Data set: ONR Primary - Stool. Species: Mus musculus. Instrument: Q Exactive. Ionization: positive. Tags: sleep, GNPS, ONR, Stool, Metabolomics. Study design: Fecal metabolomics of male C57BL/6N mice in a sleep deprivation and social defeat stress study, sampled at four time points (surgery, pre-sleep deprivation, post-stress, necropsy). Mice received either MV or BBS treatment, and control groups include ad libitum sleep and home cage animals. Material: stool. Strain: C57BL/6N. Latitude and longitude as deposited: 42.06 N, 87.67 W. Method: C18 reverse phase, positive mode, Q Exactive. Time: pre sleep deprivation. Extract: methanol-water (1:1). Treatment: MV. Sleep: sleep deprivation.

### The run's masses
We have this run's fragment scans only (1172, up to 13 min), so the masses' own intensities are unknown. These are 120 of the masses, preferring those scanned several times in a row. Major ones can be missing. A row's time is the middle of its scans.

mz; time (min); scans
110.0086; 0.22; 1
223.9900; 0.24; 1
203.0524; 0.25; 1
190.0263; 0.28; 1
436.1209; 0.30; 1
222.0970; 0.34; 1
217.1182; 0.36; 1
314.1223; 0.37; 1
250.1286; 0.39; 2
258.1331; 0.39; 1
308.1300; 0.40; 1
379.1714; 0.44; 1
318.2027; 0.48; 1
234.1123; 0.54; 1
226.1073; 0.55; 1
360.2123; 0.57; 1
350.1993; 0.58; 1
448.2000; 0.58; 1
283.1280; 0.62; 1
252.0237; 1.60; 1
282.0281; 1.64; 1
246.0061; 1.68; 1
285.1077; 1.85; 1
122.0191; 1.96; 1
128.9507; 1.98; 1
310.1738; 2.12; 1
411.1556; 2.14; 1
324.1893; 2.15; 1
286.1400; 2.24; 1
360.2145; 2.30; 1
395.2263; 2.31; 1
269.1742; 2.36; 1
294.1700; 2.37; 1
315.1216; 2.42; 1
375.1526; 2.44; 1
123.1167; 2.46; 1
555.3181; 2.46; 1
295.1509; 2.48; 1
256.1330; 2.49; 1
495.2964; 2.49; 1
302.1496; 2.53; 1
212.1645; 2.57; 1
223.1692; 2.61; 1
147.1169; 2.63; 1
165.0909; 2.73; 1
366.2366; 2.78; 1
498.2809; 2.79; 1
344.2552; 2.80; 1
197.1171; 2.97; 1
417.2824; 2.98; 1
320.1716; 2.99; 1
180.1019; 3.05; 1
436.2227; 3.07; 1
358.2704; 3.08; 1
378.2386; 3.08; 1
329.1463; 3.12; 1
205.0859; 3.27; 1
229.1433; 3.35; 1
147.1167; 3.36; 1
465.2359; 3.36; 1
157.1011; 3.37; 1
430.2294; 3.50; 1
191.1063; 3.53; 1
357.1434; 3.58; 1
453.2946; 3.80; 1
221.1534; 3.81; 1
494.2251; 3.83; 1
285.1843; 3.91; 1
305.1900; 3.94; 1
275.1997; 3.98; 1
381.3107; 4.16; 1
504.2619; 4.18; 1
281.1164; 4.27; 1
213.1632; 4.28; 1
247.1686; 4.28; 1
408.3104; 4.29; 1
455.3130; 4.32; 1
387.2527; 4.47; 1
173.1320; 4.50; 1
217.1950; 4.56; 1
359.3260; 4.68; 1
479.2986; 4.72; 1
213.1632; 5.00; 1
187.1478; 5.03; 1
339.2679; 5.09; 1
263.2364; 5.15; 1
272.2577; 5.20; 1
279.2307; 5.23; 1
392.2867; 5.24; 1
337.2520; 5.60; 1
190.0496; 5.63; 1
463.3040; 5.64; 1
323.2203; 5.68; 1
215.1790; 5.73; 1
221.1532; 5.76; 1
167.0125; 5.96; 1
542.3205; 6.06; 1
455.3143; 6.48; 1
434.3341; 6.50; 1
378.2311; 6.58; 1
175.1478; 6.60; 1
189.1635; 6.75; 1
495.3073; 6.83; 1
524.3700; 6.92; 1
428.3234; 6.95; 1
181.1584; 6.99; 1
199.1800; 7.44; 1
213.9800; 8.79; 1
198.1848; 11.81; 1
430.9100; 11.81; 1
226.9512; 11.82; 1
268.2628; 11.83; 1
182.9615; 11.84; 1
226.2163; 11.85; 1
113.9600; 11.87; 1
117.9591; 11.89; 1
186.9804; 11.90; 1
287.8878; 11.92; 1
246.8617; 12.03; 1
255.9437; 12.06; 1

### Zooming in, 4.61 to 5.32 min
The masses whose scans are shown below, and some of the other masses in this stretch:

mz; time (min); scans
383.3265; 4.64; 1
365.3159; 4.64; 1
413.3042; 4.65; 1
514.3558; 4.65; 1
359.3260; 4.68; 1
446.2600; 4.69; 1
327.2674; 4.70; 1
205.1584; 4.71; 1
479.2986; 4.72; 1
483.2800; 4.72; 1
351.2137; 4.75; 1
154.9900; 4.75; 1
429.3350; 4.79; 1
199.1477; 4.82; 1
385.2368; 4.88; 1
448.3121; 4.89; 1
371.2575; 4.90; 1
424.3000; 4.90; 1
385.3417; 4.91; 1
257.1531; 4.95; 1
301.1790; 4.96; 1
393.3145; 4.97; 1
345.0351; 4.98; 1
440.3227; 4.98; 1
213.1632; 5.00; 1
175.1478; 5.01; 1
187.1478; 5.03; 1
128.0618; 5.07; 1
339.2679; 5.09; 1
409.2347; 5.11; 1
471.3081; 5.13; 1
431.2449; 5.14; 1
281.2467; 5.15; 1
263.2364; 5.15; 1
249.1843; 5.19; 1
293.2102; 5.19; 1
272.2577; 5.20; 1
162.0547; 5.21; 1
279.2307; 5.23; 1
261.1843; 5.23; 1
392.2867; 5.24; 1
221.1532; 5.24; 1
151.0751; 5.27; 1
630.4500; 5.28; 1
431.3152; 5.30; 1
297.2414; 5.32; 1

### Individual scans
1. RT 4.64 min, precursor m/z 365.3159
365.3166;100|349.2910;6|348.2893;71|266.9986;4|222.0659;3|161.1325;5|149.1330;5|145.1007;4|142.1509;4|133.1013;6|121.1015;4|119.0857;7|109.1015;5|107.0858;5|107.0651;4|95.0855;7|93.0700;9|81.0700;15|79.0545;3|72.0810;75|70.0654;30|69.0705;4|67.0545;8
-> Composition C22H41N2O2+; not identified further. Confidence 0.99.
Peak formulas, by exact mass: m/z 365.3166 C22H41N2O2+ (precursor); m/z 348.2893 C22H38NO2+ (loss of NH3); m/z 161.1325 C12H17+; m/z 149.1330 C11H17+; m/z 145.1007 C11H13+; m/z 133.1013 C10H13+; m/z 121.1015 C9H13+; m/z 119.0857 C9H11+; m/z 109.1015 C8H13+; m/z 107.0858 C8H11+; m/z 95.0855 C7H11+; m/z 93.0700 C7H9+; m/z 81.0700 C6H9+; m/z 79.0545 C6H7+; m/z 72.0810 C4H10N+; m/z 70.0654 C4H8N+; m/z 69.0705 C5H9+; m/z 67.0545 C5H7+

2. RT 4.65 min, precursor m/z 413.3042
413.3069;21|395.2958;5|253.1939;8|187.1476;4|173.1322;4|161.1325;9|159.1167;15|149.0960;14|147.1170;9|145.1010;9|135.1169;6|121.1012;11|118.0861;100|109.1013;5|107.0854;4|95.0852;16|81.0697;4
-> Composition C27H41O3+; not identified further.

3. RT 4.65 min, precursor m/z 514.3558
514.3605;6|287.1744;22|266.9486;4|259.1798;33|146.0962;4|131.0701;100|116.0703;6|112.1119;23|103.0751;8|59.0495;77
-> Best ion formula, uncertain: C24H52NO10+. Confidence 0.82.
Peak formulas, by exact mass: m/z 514.3605 C24H52NO10+ (precursor); m/z 131.0701 C6H11O3+; m/z 103.0751 C5H11O2+; m/z 59.0495 C3H7O+

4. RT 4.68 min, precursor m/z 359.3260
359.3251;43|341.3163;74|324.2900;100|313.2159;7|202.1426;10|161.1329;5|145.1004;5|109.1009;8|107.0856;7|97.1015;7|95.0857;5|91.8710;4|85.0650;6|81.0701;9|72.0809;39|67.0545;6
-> Likely formula C20H42N2O3 ([M+H]+, ion C20H43N2O3+). Confidence 0.96.
Candidates for C20H42N2O3 [M+H]+, with the chance of each: NCCCCNC(=O)CCCCCCCCC(O)CCCCCCO (in silico) (9%); NCCCCNC(=O)CCCCCCCC(O)CCCCCCCO (in silico) (7%); something else (84%)
Peak formulas, by exact mass: m/z 359.3251 C20H43N2O3+ (precursor); m/z 341.3163 C20H41N2O2+ (loss of H2O); m/z 324.2900 C20H38NO2+ (loss of H2O + NH3); m/z 202.1426 C10H20NO3+; m/z 161.1329 C12H17+; m/z 145.1004 C11H13+; m/z 109.1009 C8H13+; m/z 107.0856 C8H11+; m/z 97.1015 C7H13+; m/z 95.0857 C7H11+; m/z 85.0650 C5H9O+; m/z 81.0701 C6H9+; m/z 72.0809 C4H10N+; m/z 67.0545 C5H7+

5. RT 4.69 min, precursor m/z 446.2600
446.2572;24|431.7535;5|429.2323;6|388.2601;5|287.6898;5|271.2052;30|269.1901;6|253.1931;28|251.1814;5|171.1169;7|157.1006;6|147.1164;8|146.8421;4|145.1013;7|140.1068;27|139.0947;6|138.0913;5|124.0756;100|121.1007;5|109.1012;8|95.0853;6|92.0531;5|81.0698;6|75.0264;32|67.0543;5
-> Fragments with one fitting formula: 171.1169 C13H15+, 157.1006 C12H13+, 147.1164 C11H15+, 145.1013 C11H13+, 140.1068 C8H14NO+, 124.0756 C7H10NO+, 121.1007 C9H13+, 109.1012 C8H13+, 95.0853 C7H11+, 81.0698 C6H9+.

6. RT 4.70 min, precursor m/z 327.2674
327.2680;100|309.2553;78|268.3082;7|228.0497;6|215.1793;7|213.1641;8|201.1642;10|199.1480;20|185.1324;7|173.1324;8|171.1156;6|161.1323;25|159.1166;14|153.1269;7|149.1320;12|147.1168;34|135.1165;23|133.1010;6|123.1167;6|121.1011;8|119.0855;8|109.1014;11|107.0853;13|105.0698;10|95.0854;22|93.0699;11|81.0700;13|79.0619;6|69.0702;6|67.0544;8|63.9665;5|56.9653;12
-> Composition C23H35O+; not identified further. Confidence 1.00.
Candidates for C23H34O [M+H]+, with the chance of each: C=C1C=CCC23CCC4C(CCC5CC(O)CCC54C)C2CCC13 (7%); C#CC(C)C1CCC2C3CC=C4CC(O)CCC4(C)C3CCC12C (6%); CC1CC(O)CC2CCC3=C4CCC5CCCCC5C4=CCC3C12 (3%); something else (84%)
Peak formulas, by exact mass: m/z 327.2680 C23H35O+ (precursor); m/z 215.1793 C16H23+; m/z 213.1641 C16H21+; m/z 201.1642 C15H21+; m/z 199.1480 C15H19+; m/z 185.1324 C14H17+; m/z 173.1324 C13H17+; m/z 161.1323 C12H17+; m/z 159.1166 C12H15+; m/z 153.1269 C10H17O+; m/z 149.1320 C11H17+; m/z 147.1168 C11H15+; m/z 135.1165 C10H15+; m/z 133.1010 C10H13+; m/z 123.1167 C9H15+; m/z 121.1011 C9H13+; m/z 119.0855 C9H11+; m/z 109.1014 C8H13+; m/z 107.0853 C8H11+; m/z 105.0698 C8H9+; m/z 95.0854 C7H11+; m/z 93.0699 C7H9+; m/z 81.0700 C6H9+; m/z 69.0702 C5H9+; m/z 67.0544 C5H7+

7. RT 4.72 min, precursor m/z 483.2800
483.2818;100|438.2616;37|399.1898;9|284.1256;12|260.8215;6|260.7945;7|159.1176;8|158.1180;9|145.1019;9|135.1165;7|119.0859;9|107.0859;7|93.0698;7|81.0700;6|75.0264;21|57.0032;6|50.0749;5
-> Fragments with one fitting formula: 158.1180 C8H16NO2+, 135.1165 C10H15+, 119.0859 C9H11+, 107.0859 C8H11+, 93.0698 C7H9+, 81.0700 C6H9+.

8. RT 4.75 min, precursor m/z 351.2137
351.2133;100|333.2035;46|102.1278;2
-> Best ion formula, uncertain: C18H32NaO5+. Confidence 0.88.
Peak formulas, by exact mass: m/z 351.2133 C18H32NaO5+ (precursor); m/z 333.2035 C18H30NaO4+ (loss of H2O)

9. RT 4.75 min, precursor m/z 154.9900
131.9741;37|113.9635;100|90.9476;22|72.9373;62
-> Reads as inorganic or metal-containing ion. Confidence 0.80.

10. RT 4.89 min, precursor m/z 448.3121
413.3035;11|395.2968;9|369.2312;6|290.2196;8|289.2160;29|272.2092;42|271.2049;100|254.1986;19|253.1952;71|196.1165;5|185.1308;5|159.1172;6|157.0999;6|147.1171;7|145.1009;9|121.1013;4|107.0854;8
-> Best ion formula, uncertain: C27H43O5+. What was isolated is the M+1 isotope of that ion. Confidence 0.86.

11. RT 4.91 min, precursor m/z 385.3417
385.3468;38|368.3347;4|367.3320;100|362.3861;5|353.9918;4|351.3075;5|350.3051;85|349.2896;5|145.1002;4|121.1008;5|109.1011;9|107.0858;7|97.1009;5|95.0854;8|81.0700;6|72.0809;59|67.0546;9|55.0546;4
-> Likely formula C22H44N2O3 ([M+H]+, ion C22H45N2O3+). Confidence 0.96.
Peak formulas, by exact mass: m/z 367.3320 C22H43N2O2+ (loss of H2O); m/z 350.3051 C22H40NO2+ (loss of H2O + NH3); m/z 145.1002 C11H13+; m/z 121.1008 C9H13+; m/z 109.1011 C8H13+; m/z 107.0858 C8H11+; m/z 97.1009 C7H13+; m/z 95.0854 C7H11+; m/z 81.0700 C6H9+; m/z 72.0809 C4H10N+; m/z 67.0546 C5H7+; m/z 55.0546 C4H7+

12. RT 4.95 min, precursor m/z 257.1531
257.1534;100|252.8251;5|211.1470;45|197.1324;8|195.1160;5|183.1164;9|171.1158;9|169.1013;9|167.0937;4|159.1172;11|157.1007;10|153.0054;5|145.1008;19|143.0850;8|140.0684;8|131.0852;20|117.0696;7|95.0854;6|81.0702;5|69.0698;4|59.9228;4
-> Composition C17H21O2+; not identified further. Confidence 0.99.
Peak formulas, by exact mass: m/z 257.1534 C17H21O2+ (precursor); m/z 211.1470 C16H19+ (loss of CH2O2); m/z 197.1324 C15H17+ (loss of C2H4O2); m/z 195.1160 C15H15+ (loss of C2H6O2); m/z 183.1164 C14H15+ (loss of C3H6O2); m/z 171.1158 C13H15+ (loss of C4H6O2); m/z 169.1013 C13H13+ (loss of C4H8O2); m/z 159.1172 C12H15+ (loss of C5H6O2); m/z 157.1007 C12H13+; m/z 145.1008 C11H13+; m/z 143.0850 C11H11+; m/z 131.0852 C10H11+; m/z 117.0696 C9H9+; m/z 95.0854 C7H11+; m/z 81.0702 C6H9+; m/z 69.0698 C5H9+

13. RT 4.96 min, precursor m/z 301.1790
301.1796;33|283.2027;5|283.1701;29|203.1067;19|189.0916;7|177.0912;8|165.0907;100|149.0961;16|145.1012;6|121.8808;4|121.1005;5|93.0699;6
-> Best ion formula, uncertain: C19H25O3+. The call may need more than this one scan. Confidence 0.57.
Peak formulas, by exact mass: m/z 301.1796 C19H25O3+ (precursor); m/z 283.1701 C19H23O2+ (loss of H2O); m/z 203.1067 C13H15O2+ (loss of C6H10O); m/z 189.0916 C12H13O2+; m/z 177.0912 C11H13O2+; m/z 165.0907 C10H13O2+; m/z 149.0961 C10H13O+; m/z 145.1012 C11H13+; m/z 121.1005 C9H13+; m/z 93.0699 C7H9+

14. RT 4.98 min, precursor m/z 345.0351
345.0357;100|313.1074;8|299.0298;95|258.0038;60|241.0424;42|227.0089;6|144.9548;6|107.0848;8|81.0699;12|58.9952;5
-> Likely formula C16H12N2O3S2 ([M+H]+, ion C16H13N2O3S2+). Confidence 0.97.
Candidates for C16H12N2O3S2 [M+H]+, with the chance of each: O=C(O)C1CSC(C2=NC3=CC(C=c4cc(O)ccc4=C3)S2)=N1 (12%); COc1ccc2c(ccc3nc(C4=NC(C(=O)O)CS4)sc32)c1 (in silico) (10%); O=C(O)C1CSC(c2cc(O)c3c(c2)Sc2ccccc2N3)=N1 (in silico) (3%); something else (75%)
Peak formulas, by exact mass: m/z 345.0357 C16H13N2O3S2+ (precursor); m/z 299.0298 C15H11N2OS2+ (loss of CH2O2); m/z 258.0038 C13H8NOS2+ (loss of C3H5NO2); m/z 241.0424 C13H9N2OS+; m/z 58.9952 C2H3S+

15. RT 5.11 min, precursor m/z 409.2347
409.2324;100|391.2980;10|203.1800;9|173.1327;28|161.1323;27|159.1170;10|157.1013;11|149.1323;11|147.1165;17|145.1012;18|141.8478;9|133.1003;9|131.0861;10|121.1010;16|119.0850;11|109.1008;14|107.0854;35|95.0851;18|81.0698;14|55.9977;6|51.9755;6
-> Best ion formula, uncertain: C24H34NaO4+. A better scan would help confirm this. Confidence 0.69.
Candidates for C24H34O4 [M+Na]+, with the chance of each: Bufalin, CC12CCC(O)CC1CCC1C2CCC2(C)C(c3ccc(=O)oc3)CCC12O (14%); something else (86%)
Peak formulas, by exact mass: m/z 409.2324 C24H34NaO4+ (precursor); m/z 203.1800 C15H23+; m/z 173.1327 C13H17+; m/z 161.1323 C12H17+; m/z 159.1170 C12H15+; m/z 157.1013 C12H13+; m/z 149.1323 C11H17+; m/z 147.1165 C11H15+; m/z 145.1012 C11H13+; m/z 133.1003 C10H13+; m/z 131.0861 C10H11+; m/z 121.1010 C9H13+; m/z 119.0850 C9H11+; m/z 109.1008 C8H13+; m/z 107.0854 C8H11+; m/z 95.0851 C7H11+; m/z 81.0698 C6H9+

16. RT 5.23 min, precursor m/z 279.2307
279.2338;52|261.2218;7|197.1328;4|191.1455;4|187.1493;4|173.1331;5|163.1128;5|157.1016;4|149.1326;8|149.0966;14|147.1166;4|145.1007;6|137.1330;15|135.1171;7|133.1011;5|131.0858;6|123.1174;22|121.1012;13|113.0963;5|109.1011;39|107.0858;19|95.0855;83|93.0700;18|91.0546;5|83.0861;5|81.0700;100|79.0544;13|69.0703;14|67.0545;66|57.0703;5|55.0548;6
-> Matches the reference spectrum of FA 18:3: C18H30O2, ion [M+H]+. (fatty acid).
Peak formulas, by exact mass: m/z 279.2338 C18H31O2+ (precursor); m/z 261.2218 C18H29O+ (loss of H2O); m/z 149.1326 C11H17+; m/z 149.0966 C10H13O+; m/z 147.1166 C11H15+; m/z 145.1007 C11H13+; m/z 137.1330 C10H17+; m/z 135.1171 C10H15+; m/z 133.1011 C10H13+; m/z 131.0858 C10H11+; m/z 123.1174 C9H15+; m/z 121.1012 C9H13+; m/z 109.1011 C8H13+; m/z 107.0858 C8H11+; m/z 95.0855 C7H11+; m/z 93.0700 C7H9+; m/z 91.0546 C7H7+; m/z 83.0861 C6H11+; m/z 81.0700 C6H9+; m/z 79.0544 C6H7+; m/z 69.0703 C5H9+; m/z 67.0545 C5H7+; m/z 55.0548 C4H7+

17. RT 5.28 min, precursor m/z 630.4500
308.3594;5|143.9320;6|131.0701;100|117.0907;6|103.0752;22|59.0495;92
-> Ranked ion formulas (unconfirmed): C41H60NO4+ 0.50. If C41H60NO4+: fragments: 131.0701 C6H11O3+, 117.0907 C6H13O2+, 103.0752 C5H11O2+, 59.0495 C3H7O+.

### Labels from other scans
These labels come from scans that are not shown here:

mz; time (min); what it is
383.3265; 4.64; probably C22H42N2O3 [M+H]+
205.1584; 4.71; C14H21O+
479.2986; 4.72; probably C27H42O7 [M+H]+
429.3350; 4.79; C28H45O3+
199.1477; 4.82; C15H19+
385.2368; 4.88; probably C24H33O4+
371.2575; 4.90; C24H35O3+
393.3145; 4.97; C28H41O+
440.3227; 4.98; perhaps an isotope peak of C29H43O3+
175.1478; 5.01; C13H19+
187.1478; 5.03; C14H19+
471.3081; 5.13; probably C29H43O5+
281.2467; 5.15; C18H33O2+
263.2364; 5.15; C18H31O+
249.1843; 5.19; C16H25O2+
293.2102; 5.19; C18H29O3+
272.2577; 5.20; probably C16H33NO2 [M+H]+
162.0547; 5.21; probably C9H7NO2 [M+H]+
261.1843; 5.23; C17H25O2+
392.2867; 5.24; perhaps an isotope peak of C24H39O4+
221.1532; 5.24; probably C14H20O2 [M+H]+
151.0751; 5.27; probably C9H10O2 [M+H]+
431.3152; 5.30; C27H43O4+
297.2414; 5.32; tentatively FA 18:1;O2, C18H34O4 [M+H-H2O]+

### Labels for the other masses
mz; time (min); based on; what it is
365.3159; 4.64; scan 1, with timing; probably [M+H-H2O]+ of the molecule that gives 383.3265 (C22H42N2O3)
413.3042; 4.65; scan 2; probably C27H41O3+
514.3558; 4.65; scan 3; tentatively C24H52NO10+
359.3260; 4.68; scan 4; probably C20H42N2O3 [M+H]+
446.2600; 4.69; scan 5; not assigned
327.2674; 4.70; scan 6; C23H35O+
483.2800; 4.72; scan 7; not assigned
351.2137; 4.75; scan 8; tentatively C18H32NaO5+
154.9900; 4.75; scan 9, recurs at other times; probably an inorganic or metal-containing ion (perhaps background, or a peak's tail)
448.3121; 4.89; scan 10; perhaps an isotope peak of C27H43O5+
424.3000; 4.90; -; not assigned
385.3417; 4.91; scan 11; probably C22H44N2O3 [M+H]+
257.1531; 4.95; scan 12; C17H21O2+
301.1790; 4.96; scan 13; tentatively C19H25O3+
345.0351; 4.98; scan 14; probably C16H12N2O3S2 [M+H]+
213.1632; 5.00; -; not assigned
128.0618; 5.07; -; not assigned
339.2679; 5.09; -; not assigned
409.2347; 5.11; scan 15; tentatively C24H34NaO4+
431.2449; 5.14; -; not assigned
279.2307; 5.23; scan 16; putatively FA 18:3, C18H30O2 [M+H]+
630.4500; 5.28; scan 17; not assigned

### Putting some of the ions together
- At 4.64 min, 2 masses probably come from one molecule, C22H42N2O3: 383.3265 [M+H]+ and 365.3159 [M+H-H2O]+.